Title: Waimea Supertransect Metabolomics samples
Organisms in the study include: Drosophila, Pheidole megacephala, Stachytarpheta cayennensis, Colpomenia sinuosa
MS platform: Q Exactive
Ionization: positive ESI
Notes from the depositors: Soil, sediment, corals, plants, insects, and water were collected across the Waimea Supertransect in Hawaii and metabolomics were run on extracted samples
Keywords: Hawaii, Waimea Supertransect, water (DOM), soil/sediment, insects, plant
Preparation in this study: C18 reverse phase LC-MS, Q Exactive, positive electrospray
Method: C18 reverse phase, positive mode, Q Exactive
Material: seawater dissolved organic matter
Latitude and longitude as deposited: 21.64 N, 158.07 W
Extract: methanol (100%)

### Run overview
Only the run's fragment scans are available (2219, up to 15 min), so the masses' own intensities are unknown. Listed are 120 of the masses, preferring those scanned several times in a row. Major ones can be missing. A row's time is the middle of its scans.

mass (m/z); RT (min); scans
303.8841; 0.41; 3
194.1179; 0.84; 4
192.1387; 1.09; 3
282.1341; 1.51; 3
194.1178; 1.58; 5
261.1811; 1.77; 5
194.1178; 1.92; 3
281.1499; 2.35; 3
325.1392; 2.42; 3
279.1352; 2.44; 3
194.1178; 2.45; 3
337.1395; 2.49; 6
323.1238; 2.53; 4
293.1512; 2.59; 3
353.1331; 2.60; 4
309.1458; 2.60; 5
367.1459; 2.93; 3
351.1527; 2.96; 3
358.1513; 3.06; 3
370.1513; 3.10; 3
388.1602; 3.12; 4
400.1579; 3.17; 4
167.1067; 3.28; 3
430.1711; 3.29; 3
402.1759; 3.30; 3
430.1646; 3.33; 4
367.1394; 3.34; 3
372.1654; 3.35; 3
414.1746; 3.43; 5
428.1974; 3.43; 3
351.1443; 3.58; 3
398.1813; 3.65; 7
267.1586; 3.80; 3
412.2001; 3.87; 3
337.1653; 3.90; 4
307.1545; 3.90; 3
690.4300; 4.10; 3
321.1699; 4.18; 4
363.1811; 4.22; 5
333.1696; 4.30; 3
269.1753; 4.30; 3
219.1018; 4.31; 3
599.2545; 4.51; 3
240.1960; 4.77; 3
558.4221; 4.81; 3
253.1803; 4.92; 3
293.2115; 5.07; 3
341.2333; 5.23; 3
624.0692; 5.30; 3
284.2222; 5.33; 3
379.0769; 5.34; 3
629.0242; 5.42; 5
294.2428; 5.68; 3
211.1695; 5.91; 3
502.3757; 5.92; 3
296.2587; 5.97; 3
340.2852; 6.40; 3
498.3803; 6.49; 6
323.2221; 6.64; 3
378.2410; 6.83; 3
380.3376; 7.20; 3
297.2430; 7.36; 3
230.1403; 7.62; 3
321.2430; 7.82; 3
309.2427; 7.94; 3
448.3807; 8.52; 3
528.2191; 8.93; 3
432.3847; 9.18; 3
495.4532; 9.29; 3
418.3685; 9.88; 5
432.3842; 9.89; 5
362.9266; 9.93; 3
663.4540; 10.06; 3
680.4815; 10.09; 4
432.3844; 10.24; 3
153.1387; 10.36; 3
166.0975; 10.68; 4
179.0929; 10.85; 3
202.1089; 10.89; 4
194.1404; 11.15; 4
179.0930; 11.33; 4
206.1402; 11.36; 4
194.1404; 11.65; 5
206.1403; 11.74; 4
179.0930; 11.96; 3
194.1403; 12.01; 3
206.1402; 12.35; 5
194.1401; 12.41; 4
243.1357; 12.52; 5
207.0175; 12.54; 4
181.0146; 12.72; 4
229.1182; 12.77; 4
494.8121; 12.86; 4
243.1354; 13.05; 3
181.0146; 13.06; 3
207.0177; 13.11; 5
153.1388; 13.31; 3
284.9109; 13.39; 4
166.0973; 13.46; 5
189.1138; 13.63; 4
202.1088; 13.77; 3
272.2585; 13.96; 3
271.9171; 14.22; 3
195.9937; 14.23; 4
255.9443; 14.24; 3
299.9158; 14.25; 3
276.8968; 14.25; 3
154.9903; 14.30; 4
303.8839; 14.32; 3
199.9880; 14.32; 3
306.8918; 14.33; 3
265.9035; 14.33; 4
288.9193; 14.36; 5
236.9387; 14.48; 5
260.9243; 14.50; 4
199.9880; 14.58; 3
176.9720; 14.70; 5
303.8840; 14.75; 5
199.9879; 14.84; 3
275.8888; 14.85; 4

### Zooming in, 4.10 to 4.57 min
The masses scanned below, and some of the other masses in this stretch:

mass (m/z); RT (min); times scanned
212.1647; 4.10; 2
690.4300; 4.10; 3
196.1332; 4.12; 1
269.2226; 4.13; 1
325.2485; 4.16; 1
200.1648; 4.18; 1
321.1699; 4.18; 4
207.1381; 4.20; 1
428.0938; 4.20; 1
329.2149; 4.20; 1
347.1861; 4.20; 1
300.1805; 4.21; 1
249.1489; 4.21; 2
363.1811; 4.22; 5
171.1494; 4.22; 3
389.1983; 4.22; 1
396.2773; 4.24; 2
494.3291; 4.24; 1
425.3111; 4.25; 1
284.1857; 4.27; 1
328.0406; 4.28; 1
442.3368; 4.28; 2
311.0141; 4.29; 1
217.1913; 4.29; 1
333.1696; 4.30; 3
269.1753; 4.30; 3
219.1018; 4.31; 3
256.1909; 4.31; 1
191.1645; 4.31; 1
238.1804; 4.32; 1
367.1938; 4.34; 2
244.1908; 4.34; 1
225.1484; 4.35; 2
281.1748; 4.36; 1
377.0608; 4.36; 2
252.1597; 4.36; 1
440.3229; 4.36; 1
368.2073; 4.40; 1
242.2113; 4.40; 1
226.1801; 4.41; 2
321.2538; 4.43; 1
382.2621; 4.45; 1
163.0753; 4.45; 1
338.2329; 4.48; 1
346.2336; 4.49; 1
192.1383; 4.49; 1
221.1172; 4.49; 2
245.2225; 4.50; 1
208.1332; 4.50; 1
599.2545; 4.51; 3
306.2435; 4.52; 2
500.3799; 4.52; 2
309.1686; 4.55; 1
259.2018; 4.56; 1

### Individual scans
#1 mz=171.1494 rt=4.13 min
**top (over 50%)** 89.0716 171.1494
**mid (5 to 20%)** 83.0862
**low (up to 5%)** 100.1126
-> Ion formula C9H19N2O+; adduct and structure open.
Peak assignments: m/z 83.0862 C6H11+ (C3H8N2O lost); m/z 89.0716 C3H9N2O+ (C6H10 lost); m/z 100.1126 C6H14N+ (C3H5NO lost); m/z 171.1494 precursor

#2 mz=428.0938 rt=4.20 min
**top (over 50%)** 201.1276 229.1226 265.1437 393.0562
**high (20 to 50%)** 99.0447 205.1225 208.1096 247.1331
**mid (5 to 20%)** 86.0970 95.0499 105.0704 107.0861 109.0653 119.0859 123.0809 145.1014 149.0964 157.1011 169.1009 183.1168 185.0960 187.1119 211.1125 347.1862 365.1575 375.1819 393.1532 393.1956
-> Fragments with one fitting formula: 149.0964 C10H13O+, 145.1014 C11H13+, 123.0809 C8H11O+, 119.0859 C9H11+, 109.0653 C7H9O+, 107.0861 C8H11+, 105.0704 C8H9+, 99.0447 C5H7O2+, 95.0499 C6H7O+, 86.0970 C5H12N+. Commonly read as 86.0970 (leucine or isoleucine immonium), though other structures fit. No confident formula. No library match.

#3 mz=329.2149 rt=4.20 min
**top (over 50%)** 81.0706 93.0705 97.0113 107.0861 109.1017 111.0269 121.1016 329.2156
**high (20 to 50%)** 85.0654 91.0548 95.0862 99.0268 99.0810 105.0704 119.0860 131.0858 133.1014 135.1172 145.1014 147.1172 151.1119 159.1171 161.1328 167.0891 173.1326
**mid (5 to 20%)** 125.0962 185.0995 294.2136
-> Tentative formulas, best first: C18H33O3S+, score 0.65. Under C18H33O3S+: peaks explained: 185.0995 C10H17OS+, 173.1326 C13H17+, 167.0891 C10H15S+, 161.1328 C12H17+, 159.1171 C12H15+, 151.1119 C10H15O+, 147.1172 C11H15+, 145.1014 C11H13+, 135.1172 C10H15+, 133.1014 C10H13+, 131.0858 C10H11+, 125.0962 C8H13O+, 121.1016 C9H13+, 119.0860 C9H11+, 111.0269 C6H7S+, 109.1017 C8H13+, 107.0861 C8H11+, 105.0704 C8H9+, 99.0810 C6H11O+, 99.0268 C5H7S+, 97.0113 C5H5S+, 95.0862 C7H11+, 93.0705 C7H9+, 91.0548 C7H7+, 85.0654 C5H9O+, 81.0706 C6H9+. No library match.

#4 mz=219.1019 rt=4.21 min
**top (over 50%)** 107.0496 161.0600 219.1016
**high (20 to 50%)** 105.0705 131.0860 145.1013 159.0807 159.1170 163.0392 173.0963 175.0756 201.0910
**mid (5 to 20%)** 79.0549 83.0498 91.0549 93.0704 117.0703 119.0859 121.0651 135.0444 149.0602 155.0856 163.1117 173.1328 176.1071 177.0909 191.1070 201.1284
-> Ion formula C13H15O3+; adduct and structure open.
Peak assignments: m/z 79.0549 C6H7+; m/z 83.0498 C5H7O+; m/z 91.0549 C7H7+; m/z 93.0704 C7H9+; m/z 105.0705 C8H9+; m/z 107.0496 C7H7O+; m/z 117.0703 C9H9+; m/z 119.0859 C9H11+; m/z 121.0651 C8H9O+ (C5H6O2 lost); m/z 131.0860 C10H11+ (C3H4O3 lost); m/z 135.0444 C8H7O2+ (C5H8O lost); m/z 145.1013 C11H13+ (C2H2O3 lost); m/z 149.0602 C9H9O2+ (C4H6O lost); m/z 155.0856 C12H11+ (CH2O2 + H2O lost); m/z 159.0807 C11H11O+ (C2H4O2 lost); m/z 161.0600 C10H9O2+ (C3H6O lost); m/z 163.0392 C9H7O3+ (C4H8 lost); m/z 163.1117 C11H15O+ (C2O2 lost); m/z 173.0963 C12H13O+ (CH2O2 lost); m/z 175.0756 C11H11O2+ (C2H4O lost); m/z 177.0909 C11H13O2+ (C2H2O lost); m/z 191.1070 C12H15O2+ (CO lost); m/z 201.0910 C13H13O2+ (H2O lost); m/z 219.1016 precursor

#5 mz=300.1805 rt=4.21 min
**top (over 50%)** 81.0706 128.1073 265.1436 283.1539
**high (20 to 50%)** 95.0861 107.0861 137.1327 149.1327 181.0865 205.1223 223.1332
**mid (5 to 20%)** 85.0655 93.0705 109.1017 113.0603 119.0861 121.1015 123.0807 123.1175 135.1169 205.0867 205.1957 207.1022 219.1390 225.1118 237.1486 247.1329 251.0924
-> Ion formula C15H26NO5+; adduct and structure open.
Peak assignments: m/z 81.0706 C6H9+; m/z 85.0655 C5H9O+; m/z 93.0705 C7H9+; m/z 95.0861 C7H11+; m/z 107.0861 C8H11+; m/z 109.1017 C8H13+; m/z 113.0603 C6H9O2+; m/z 119.0861 C9H11+; m/z 121.1015 C9H13+; m/z 123.0807 C8H11O+; m/z 123.1175 C9H15+; m/z 135.1169 C10H15+; m/z 137.1327 C10H17+; m/z 149.1327 C11H17+; m/z 181.0865 C10H13O3+; m/z 205.0867 C12H13O3+; m/z 205.1223 C13H17O2+; m/z 207.1022 C12H15O3+; m/z 219.1390 C14H19O2+; m/z 223.1332 C13H19O3+ (C2H7NO2 lost); m/z 237.1486 C14H21O3+ (CH5NO2 lost); m/z 265.1436 C15H21O4+ (H2O + NH3 lost)

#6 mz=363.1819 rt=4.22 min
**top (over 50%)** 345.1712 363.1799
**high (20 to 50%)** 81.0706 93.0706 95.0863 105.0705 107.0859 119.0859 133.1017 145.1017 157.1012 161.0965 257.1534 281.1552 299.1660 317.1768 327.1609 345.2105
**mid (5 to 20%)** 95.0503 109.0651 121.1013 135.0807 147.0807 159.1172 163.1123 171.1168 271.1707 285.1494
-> Ion C20H27O6+, likely [M+H]+ of C20H26O6; structure open.
Peak assignments: m/z 81.0706 C6H9+; m/z 93.0706 C7H9+; m/z 95.0503 C6H7O+; m/z 95.0863 C7H11+; m/z 105.0705 C8H9+; m/z 107.0859 C8H11+; m/z 109.0651 C7H9O+; m/z 119.0859 C9H11+; m/z 121.1013 C9H13+; m/z 133.1017 C10H13+; m/z 135.0807 C9H11O+; m/z 145.1017 C11H13+; m/z 147.0807 C10H11O+; m/z 157.1012 C12H13+; m/z 159.1172 C12H15+; m/z 161.0965 C11H13O+; m/z 163.1123 C11H15O+; m/z 171.1168 C13H15+; m/z 271.1707 C18H23O2+ (C2H4O4 lost); m/z 281.1552 C19H21O2+; m/z 285.1494 C18H21O3+ (C2H6O3 lost); m/z 299.1660 C19H23O3+ (CH2O2 + H2O lost); m/z 317.1768 C19H25O4+ (CH2O2 lost); m/z 327.1609 C20H23O4+ (2 H2O lost); m/z 345.1712 C20H25O5+ (H2O lost); m/z 363.1799 precursor

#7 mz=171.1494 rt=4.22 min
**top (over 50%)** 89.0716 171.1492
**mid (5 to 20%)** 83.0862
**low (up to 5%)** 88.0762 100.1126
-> Ion formula C9H19N2O+; adduct and structure open.
Peak assignments: m/z 83.0862 C6H11+ (C3H8N2O lost); m/z 89.0716 C3H9N2O+ (C6H10 lost); m/z 100.1126 C6H14N+ (C3H5NO lost); m/z 171.1492 precursor

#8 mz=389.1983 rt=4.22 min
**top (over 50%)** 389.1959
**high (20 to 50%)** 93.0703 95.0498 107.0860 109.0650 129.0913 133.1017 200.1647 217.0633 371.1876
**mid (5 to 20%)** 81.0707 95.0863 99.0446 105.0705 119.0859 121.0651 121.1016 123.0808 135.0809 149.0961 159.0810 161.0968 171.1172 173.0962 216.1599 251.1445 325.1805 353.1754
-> Fragments with one fitting formula: 171.1172 C13H15+, 135.0809 C9H11O+, 133.1017 C10H13+, 129.0913 C7H13O2+, 123.0808 C8H11O+, 121.1016 C9H13+, 121.0651 C8H9O+, 119.0859 C9H11+, 109.0650 C7H9O+, 107.0860 C8H11+, 105.0705 C8H9+, 99.0446 C5H7O2+, 95.0863 C7H11+, 95.0498 C6H7O+, 93.0703 C7H9+, 81.0707 C6H9+. No confident formula. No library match.

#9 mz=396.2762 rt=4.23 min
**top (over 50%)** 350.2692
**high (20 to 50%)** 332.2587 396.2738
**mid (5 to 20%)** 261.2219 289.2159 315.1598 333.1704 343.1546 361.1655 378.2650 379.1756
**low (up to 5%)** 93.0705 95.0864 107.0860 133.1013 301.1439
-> Tentative formulas, best first: C22H38NO5+, score 0.87. If right, neutral C22H37NO5, [M+H]+. Under C22H38NO5+: fragment formulas: 378.2650 C22H36NO4+, 350.2692 C21H36NO3+, 332.2587 C21H34NO2+, 261.2219 C18H29O+. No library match.

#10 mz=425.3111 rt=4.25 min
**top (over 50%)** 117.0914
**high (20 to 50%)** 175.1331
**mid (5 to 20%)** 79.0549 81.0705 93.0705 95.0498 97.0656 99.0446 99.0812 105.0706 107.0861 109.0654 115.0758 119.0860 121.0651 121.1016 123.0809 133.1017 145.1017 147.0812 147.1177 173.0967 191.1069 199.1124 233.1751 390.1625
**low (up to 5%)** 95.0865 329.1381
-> [M+H]+ of C21H44O8; probably PPG (7), CC(O)COC(C)COC(C)COC(C)COC(C)COC(C)COC(C)CO or a near isomer.
Possible structures for C21H44O8 [M+H]+ (probability): PPG (7), CC(O)COC(C)COC(C)COC(C)COC(C)COC(C)COC(C)CO 0.29; CC(O)COCC(C)OCC(C)OCC(C)OCC(C)OCC(C)OCC(C)O 0.05; OCCCOCCCOCCCOCCCOCCCOCCCOCCCO 0.04; not listed 0.62
Peak assignments: m/z 79.0549 C6H7+; m/z 81.0705 C6H9+; m/z 93.0705 C7H9+; m/z 95.0498 C6H7O+; m/z 95.0865 C7H11+; m/z 97.0656 C6H9O+; m/z 99.0446 C5H7O2+; m/z 99.0812 C6H11O+; m/z 105.0706 C8H9+; m/z 107.0861 C8H11+; m/z 109.0654 C7H9O+; m/z 115.0758 C6H11O2+; m/z 117.0914 C6H13O2+; m/z 119.0860 C9H11+; m/z 121.0651 C8H9O+; m/z 121.1016 C9H13+; m/z 123.0809 C8H11O+; m/z 133.1017 C10H13+; m/z 145.1017 C11H13+; m/z 147.0812 C10H11O+; m/z 147.1177 C11H15+; m/z 173.0967 C12H13O+; m/z 175.1331 C9H19O3+; m/z 191.1069 C12H15O2+; m/z 199.1124 C14H15O+; m/z 233.1751 C12H25O4+

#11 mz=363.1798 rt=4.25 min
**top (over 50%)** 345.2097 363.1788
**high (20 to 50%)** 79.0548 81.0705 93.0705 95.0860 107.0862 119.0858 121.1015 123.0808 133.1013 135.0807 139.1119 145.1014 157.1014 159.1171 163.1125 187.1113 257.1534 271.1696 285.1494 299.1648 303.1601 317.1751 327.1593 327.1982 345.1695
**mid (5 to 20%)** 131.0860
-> Mass differences fit H2O to 345.1695, 2 H2O to 327.1593, CH2O2 to 317.1751, CH2O2 + H2O to 299.1648. Fragments with one fitting formula: 163.1125 C11H15O+, 159.1171 C12H15+, 157.1014 C12H13+, 145.1014 C11H13+, 135.0807 C9H11O+, 133.1013 C10H13+, 131.0860 C10H11+, 123.0808 C8H11O+, 121.1015 C9H13+, 119.0858 C9H11+, 107.0862 C8H11+, 95.0860 C7H11+, 93.0705 C7H9+, 81.0705 C6H9+, 79.0548 C6H7+. No confident formula. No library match.

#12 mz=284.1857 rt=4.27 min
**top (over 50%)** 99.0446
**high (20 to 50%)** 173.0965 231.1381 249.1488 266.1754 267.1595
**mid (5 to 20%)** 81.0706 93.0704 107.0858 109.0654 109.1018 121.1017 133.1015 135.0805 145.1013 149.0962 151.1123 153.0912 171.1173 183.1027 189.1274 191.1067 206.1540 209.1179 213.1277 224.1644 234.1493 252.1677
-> Ion formula C15H26NO4+; adduct and structure open.
Peak assignments: m/z 81.0706 C6H9+; m/z 93.0704 C7H9+; m/z 99.0446 C5H7O2+; m/z 107.0858 C8H11+; m/z 109.0654 C7H9O+; m/z 109.1018 C8H13+; m/z 121.1017 C9H13+; m/z 133.1015 C10H13+; m/z 135.0805 C9H11O+; m/z 145.1013 C11H13+; m/z 149.0962 C10H13O+; m/z 151.1123 C10H15O+; m/z 153.0912 C9H13O2+; m/z 171.1173 C13H15+; m/z 173.0965 C12H13O+; m/z 183.1027 C10H15O3+; m/z 189.1274 C13H17O+; m/z 191.1067 C12H15O2+; m/z 206.1540 C13H20NO+ (C2H6O3 lost); m/z 209.1179 C12H17O3+ (C3H9NO lost); m/z 213.1277 C15H17O+; m/z 231.1381 C15H19O2+ (2 H2O + NH3 lost); m/z 234.1493 C14H20NO2+; m/z 249.1488 C15H21O3+ (H2O + NH3 lost); m/z 266.1754 C15H24NO3+ (H2O lost); m/z 267.1595 C15H23O4+ (NH3 lost)

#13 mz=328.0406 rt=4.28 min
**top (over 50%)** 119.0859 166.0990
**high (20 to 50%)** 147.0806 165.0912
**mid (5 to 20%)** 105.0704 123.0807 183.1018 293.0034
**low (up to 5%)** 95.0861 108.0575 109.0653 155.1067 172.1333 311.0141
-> Fragments with one fitting formula: 123.0807 C8H11O+, 119.0859 C9H11+, 105.0704 C8H9+. Tentative formulas, best first: C14H15ClNO4S+, score 0.14. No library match.

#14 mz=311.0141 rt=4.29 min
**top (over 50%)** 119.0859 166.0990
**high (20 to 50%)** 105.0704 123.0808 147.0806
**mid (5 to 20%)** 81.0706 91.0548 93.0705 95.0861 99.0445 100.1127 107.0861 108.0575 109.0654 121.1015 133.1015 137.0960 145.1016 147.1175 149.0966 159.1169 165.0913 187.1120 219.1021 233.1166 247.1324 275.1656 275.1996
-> Fragments with one fitting formula: 109.0654 C7H9O+, 107.0861 C8H11+, 105.0704 C8H9+, 100.1127 C6H14N+, 99.0445 C5H7O2+, 95.0861 C7H11+, 93.0705 C7H9+, 91.0548 C7H7+, 81.0706 C6H9+. No confident formula. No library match.

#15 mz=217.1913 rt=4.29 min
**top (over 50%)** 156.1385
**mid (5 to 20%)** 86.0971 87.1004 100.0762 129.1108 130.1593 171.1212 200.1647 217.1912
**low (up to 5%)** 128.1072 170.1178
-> Ion C11H25N2O2+, likely [M+H]+ of C11H24N2O2; structure open.
Peak assignments: m/z 86.0971 C5H12N+; m/z 100.0762 C5H10NO+; m/z 128.1072 C7H14NO+ (C4H11NO lost); m/z 130.1593 C8H20N+ (C3H5NO2 lost); m/z 156.1385 C9H18NO+ (C2H7NO lost); m/z 200.1647 C11H22NO2+ (NH3 lost); m/z 217.1912 precursor

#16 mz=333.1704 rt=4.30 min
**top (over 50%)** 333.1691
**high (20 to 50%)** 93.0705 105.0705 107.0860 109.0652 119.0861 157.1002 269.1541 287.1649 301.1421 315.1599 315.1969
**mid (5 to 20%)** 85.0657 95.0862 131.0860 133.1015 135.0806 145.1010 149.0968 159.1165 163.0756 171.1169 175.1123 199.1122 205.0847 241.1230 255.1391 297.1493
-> Ion formula C19H25O5+; adduct and structure open.
Peak assignments: m/z 85.0657 C5H9O+; m/z 93.0705 C7H9+; m/z 95.0862 C7H11+; m/z 105.0705 C8H9+; m/z 107.0860 C8H11+; m/z 109.0652 C7H9O+; m/z 119.0861 C9H11+; m/z 131.0860 C10H11+; m/z 133.1015 C10H13+; m/z 135.0806 C9H11O+; m/z 145.1010 C11H13+; m/z 149.0968 C10H13O+; m/z 163.0756 C10H11O2+; m/z 171.1169 C13H15+; m/z 175.1123 C12H15O+; m/z 199.1122 C14H15O+; m/z 241.1230 C16H17O2+ (C3H8O3 lost); m/z 255.1391 C17H19O2+ (C2H6O3 lost); m/z 269.1541 C18H21O2+ (CH2O2 + H2O lost); m/z 287.1649 C18H23O3+ (CH2O2 lost); m/z 297.1493 C19H21O3+ (2 H2O lost); m/z 315.1599 C19H23O4+ (H2O lost); m/z 333.1691 precursor

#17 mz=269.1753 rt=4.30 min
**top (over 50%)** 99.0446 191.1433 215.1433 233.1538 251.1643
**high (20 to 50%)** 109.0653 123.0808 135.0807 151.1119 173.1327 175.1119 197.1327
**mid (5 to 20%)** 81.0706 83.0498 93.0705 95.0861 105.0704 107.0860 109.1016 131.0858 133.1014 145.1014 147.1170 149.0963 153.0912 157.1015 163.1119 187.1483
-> Ion formula C15H25O4+; adduct and structure open.
Peak assignments: m/z 81.0706 C6H9+; m/z 83.0498 C5H7O+; m/z 93.0705 C7H9+; m/z 95.0861 C7H11+; m/z 99.0446 C5H7O2+; m/z 105.0704 C8H9+; m/z 107.0860 C8H11+; m/z 109.0653 C7H9O+; m/z 109.1016 C8H13+; m/z 123.0808 C8H11O+; m/z 131.0858 C10H11+; m/z 133.1014 C10H13+; m/z 135.0807 C9H11O+; m/z 145.1014 C11H13+; m/z 147.1170 C11H15+; m/z 149.0963 C10H13O+; m/z 151.1119 C10H15O+; m/z 153.0912 C9H13O2+; m/z 157.1015 C12H13+; m/z 163.1119 C11H15O+; m/z 173.1327 C13H17+; m/z 175.1119 C12H15O+; m/z 187.1483 C14H19+; m/z 191.1433 C13H19O+ (C2H6O3 lost); m/z 197.1327 C15H17+; m/z 215.1433 C15H19O+ (3 H2O lost); m/z 233.1538 C15H21O2+ (2 H2O lost); m/z 251.1643 C15H23O3+ (H2O lost)

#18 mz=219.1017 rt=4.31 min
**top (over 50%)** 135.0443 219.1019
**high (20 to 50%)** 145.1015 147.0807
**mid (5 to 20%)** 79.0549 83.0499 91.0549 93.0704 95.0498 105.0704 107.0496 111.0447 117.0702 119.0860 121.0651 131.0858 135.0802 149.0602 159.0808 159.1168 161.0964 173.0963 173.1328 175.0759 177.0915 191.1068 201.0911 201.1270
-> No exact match. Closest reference: 9,9a-dihydroxy-3,4a,5-trimethyl-5,6,7,8,8a,9-hexahydro-4H-benzo[f][1]benzofuran-2-one, CC1=C2CC3(C)C(C)CCCC3C(O)C2(O)OC1=O ([M+H-H2O]+ 249.1485), shifted by -30.0470 (-C2H6). Ion formula C13H15O3+. The scaffold is a hypothesis.
Peak assignments: m/z 79.0549 C6H7+; m/z 83.0499 C5H7O+; m/z 91.0549 C7H7+; m/z 93.0704 C7H9+; m/z 105.0704 C8H9+; m/z 107.0496 C7H7O+; m/z 111.0447 C6H7O2+; m/z 117.0702 C9H9+; m/z 119.0860 C9H11+; m/z 131.0858 C10H11+ (C3H4O3 lost); m/z 135.0443 C8H7O2+ (C5H8O lost); m/z 135.0802 C9H11O+ (C4H4O2 lost); m/z 145.1015 C11H13+ (C2H2O3 lost); m/z 147.0807 C10H11O+ (C3H4O2 lost); m/z 149.0602 C9H9O2+ (C4H6O lost); m/z 161.0964 C11H13O+ (C2H2O2 lost); m/z 173.0963 C12H13O+ (CH2O2 lost); m/z 175.0759 C11H11O2+ (C2H4O lost); m/z 191.1068 C12H15O2+ (CO lost); m/z 201.0911 C13H13O2+ (H2O lost); m/z 219.1019 precursor

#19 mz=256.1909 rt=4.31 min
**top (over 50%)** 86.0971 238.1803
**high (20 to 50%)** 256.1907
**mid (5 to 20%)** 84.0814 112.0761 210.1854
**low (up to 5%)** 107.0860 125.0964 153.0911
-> Ion C14H26NO3+, likely [M+H]+ of C14H25NO3; structure open.
Possible structures for C14H25NO3 [M+H]+ (probability): O=C(O)CCCCCCCC(=O)N1CCCCC1 (in silico) 0.20; not listed 0.80
Peak assignments: m/z 84.0814 C5H10N+; m/z 86.0971 C5H12N+; m/z 107.0860 C8H11+; m/z 112.0761 C6H10NO+; m/z 125.0964 C8H13O+; m/z 153.0911 C9H13O2+; m/z 210.1854 C13H24NO+ (CH2O2 lost); m/z 238.1803 C14H24NO2+ (H2O lost); m/z 256.1907 precursor

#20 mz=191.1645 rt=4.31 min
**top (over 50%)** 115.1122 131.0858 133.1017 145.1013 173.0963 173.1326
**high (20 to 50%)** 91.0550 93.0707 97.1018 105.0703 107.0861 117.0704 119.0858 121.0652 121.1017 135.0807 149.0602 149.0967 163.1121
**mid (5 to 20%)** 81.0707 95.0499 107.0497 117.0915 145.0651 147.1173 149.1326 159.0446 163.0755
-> Ion formula probably C10H23O3+.

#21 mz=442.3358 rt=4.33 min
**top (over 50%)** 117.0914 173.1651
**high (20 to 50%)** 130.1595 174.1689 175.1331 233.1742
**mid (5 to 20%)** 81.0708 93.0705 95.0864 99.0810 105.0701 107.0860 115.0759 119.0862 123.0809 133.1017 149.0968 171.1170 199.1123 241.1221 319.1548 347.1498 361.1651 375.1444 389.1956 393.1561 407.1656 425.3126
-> Comes out with scan 10, and the two masses fit one molecule, C21H44O8, as [M+H]+ there and [M+NH4]+ here. That would make the ion C21H48NO8+.
Peak assignments: m/z 81.0708 C6H9+; m/z 93.0705 C7H9+; m/z 95.0864 C7H11+; m/z 99.0810 C6H11O+; m/z 105.0701 C8H9+; m/z 107.0860 C8H11+; m/z 115.0759 C6H11O2+; m/z 117.0914 C6H13O2+; m/z 119.0862 C9H11+; m/z 123.0809 C8H11O+; m/z 133.1017 C10H13+; m/z 149.0968 C10H13O+; m/z 171.1170 C13H15+; m/z 175.1331 C9H19O3+; m/z 199.1123 C14H15O+; m/z 425.3126 C21H45O8+ (NH3 lost)

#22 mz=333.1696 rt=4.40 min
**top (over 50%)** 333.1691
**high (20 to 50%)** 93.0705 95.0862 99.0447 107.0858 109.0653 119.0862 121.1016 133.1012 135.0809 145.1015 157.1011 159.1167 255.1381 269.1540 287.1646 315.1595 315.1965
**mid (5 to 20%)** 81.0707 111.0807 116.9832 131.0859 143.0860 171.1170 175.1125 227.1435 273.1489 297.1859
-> Ion formula C19H25O5+; adduct and structure open.
Peak assignments: m/z 81.0707 C6H9+; m/z 93.0705 C7H9+; m/z 95.0862 C7H11+; m/z 99.0447 C5H7O2+; m/z 107.0858 C8H11+; m/z 109.0653 C7H9O+; m/z 111.0807 C7H11O+; m/z 116.9832 C3HO5+; m/z 119.0862 C9H11+; m/z 121.1016 C9H13+; m/z 131.0859 C10H11+; m/z 133.1012 C10H13+; m/z 135.0809 C9H11O+; m/z 143.0860 C11H11+; m/z 145.1015 C11H13+; m/z 157.1011 C12H13+; m/z 159.1167 C12H15+; m/z 171.1170 C13H15+; m/z 175.1125 C12H15O+; m/z 227.1435 C16H19O+; m/z 255.1381 C17H19O2+ (C2H6O3 lost); m/z 269.1540 C18H21O2+ (CH2O2 + H2O lost); m/z 273.1489 C17H21O3+ (C2H4O2 lost); m/z 287.1646 C18H23O3+ (CH2O2 lost); m/z 315.1595 C19H23O4+ (H2O lost); m/z 333.1691 precursor

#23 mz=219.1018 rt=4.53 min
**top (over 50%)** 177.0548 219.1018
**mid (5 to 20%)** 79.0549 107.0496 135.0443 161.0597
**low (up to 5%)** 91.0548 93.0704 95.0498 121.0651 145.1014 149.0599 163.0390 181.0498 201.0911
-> Ion formula C13H15O3+; adduct and structure open.
Peak assignments: m/z 79.0549 C6H7+; m/z 93.0704 C7H9+; m/z 107.0496 C7H7O+; m/z 121.0651 C8H9O+ (C5H6O2 lost); m/z 135.0443 C8H7O2+ (C5H8O lost); m/z 149.0599 C9H9O2+ (C4H6O lost); m/z 161.0597 C10H9O2+ (C3H6O lost); m/z 177.0548 C10H9O3+ (C3H6 lost); m/z 219.1018 precursor

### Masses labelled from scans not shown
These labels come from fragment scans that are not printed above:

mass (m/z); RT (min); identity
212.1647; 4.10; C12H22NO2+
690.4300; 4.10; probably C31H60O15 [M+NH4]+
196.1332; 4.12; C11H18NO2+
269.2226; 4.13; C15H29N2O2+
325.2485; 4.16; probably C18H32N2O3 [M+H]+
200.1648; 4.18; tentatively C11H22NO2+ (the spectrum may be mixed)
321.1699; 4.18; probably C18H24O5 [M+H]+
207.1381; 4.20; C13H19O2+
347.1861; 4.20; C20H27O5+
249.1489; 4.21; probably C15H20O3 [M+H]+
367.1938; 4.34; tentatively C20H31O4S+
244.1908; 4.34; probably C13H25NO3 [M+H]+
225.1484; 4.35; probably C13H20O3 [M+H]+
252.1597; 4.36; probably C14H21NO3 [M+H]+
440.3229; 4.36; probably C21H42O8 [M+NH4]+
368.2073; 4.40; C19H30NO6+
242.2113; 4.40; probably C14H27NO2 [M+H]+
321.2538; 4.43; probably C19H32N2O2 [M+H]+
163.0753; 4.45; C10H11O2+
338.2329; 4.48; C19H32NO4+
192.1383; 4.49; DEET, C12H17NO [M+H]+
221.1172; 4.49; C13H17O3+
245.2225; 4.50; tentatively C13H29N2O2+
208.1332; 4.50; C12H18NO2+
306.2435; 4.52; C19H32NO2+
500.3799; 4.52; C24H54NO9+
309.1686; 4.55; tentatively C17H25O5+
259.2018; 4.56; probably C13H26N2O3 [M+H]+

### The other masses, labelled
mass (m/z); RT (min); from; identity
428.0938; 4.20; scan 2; unknown
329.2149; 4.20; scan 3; unknown
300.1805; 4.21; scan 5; C15H26NO5+
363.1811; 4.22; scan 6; probably C20H26O6 [M+H]+
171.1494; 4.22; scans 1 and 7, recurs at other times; C9H19N2O+ (perhaps background, or a peak's tail)
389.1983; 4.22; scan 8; unknown
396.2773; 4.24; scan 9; unknown
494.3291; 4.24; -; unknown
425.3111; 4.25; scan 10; likely PPG (7) or an isomer, C21H44O8 [M+H]+, usually a lab contaminant
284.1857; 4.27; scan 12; C15H26NO4+
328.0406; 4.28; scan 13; unknown
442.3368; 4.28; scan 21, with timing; probably [M+NH4]+ of the molecule that gives 425.3111 (likely PPG (7) or an isomer), usually a lab contaminant
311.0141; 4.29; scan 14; unknown
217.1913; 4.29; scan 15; probably C11H24N2O2 [M+H]+
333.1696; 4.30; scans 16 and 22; C19H25O5+
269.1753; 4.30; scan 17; C15H25O4+
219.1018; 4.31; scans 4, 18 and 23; C13H15O3+
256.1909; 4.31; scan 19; probably C14H25NO3 [M+H]+
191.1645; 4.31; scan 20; tentatively C10H23O3+
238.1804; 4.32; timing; probably [M+H-H2O]+ of the molecule that gives 256.1909 (C14H25NO3)
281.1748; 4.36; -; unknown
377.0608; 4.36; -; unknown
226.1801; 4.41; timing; probably [M+H-H2O]+ of the molecule that gives 244.1908 (C13H25NO3)
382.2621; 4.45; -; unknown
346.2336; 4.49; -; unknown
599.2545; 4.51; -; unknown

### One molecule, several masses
- At 4.25 min, 2 masses probably come from one molecule, likely PPG (7) or an isomer (C21H44O8), usually a lab contaminant: 425.3111 [M+H]+ and 442.3368 [M+NH4]+.
- At 4.31 min, 2 masses probably come from one molecule, C14H25NO3: 256.1909 [M+H]+ and 238.1804 [M+H-H2O]+.
- At 4.34 min, 2 masses probably come from one molecule, C13H25NO3: 244.1908 [M+H]+ and 226.1801 [M+H-H2O]+.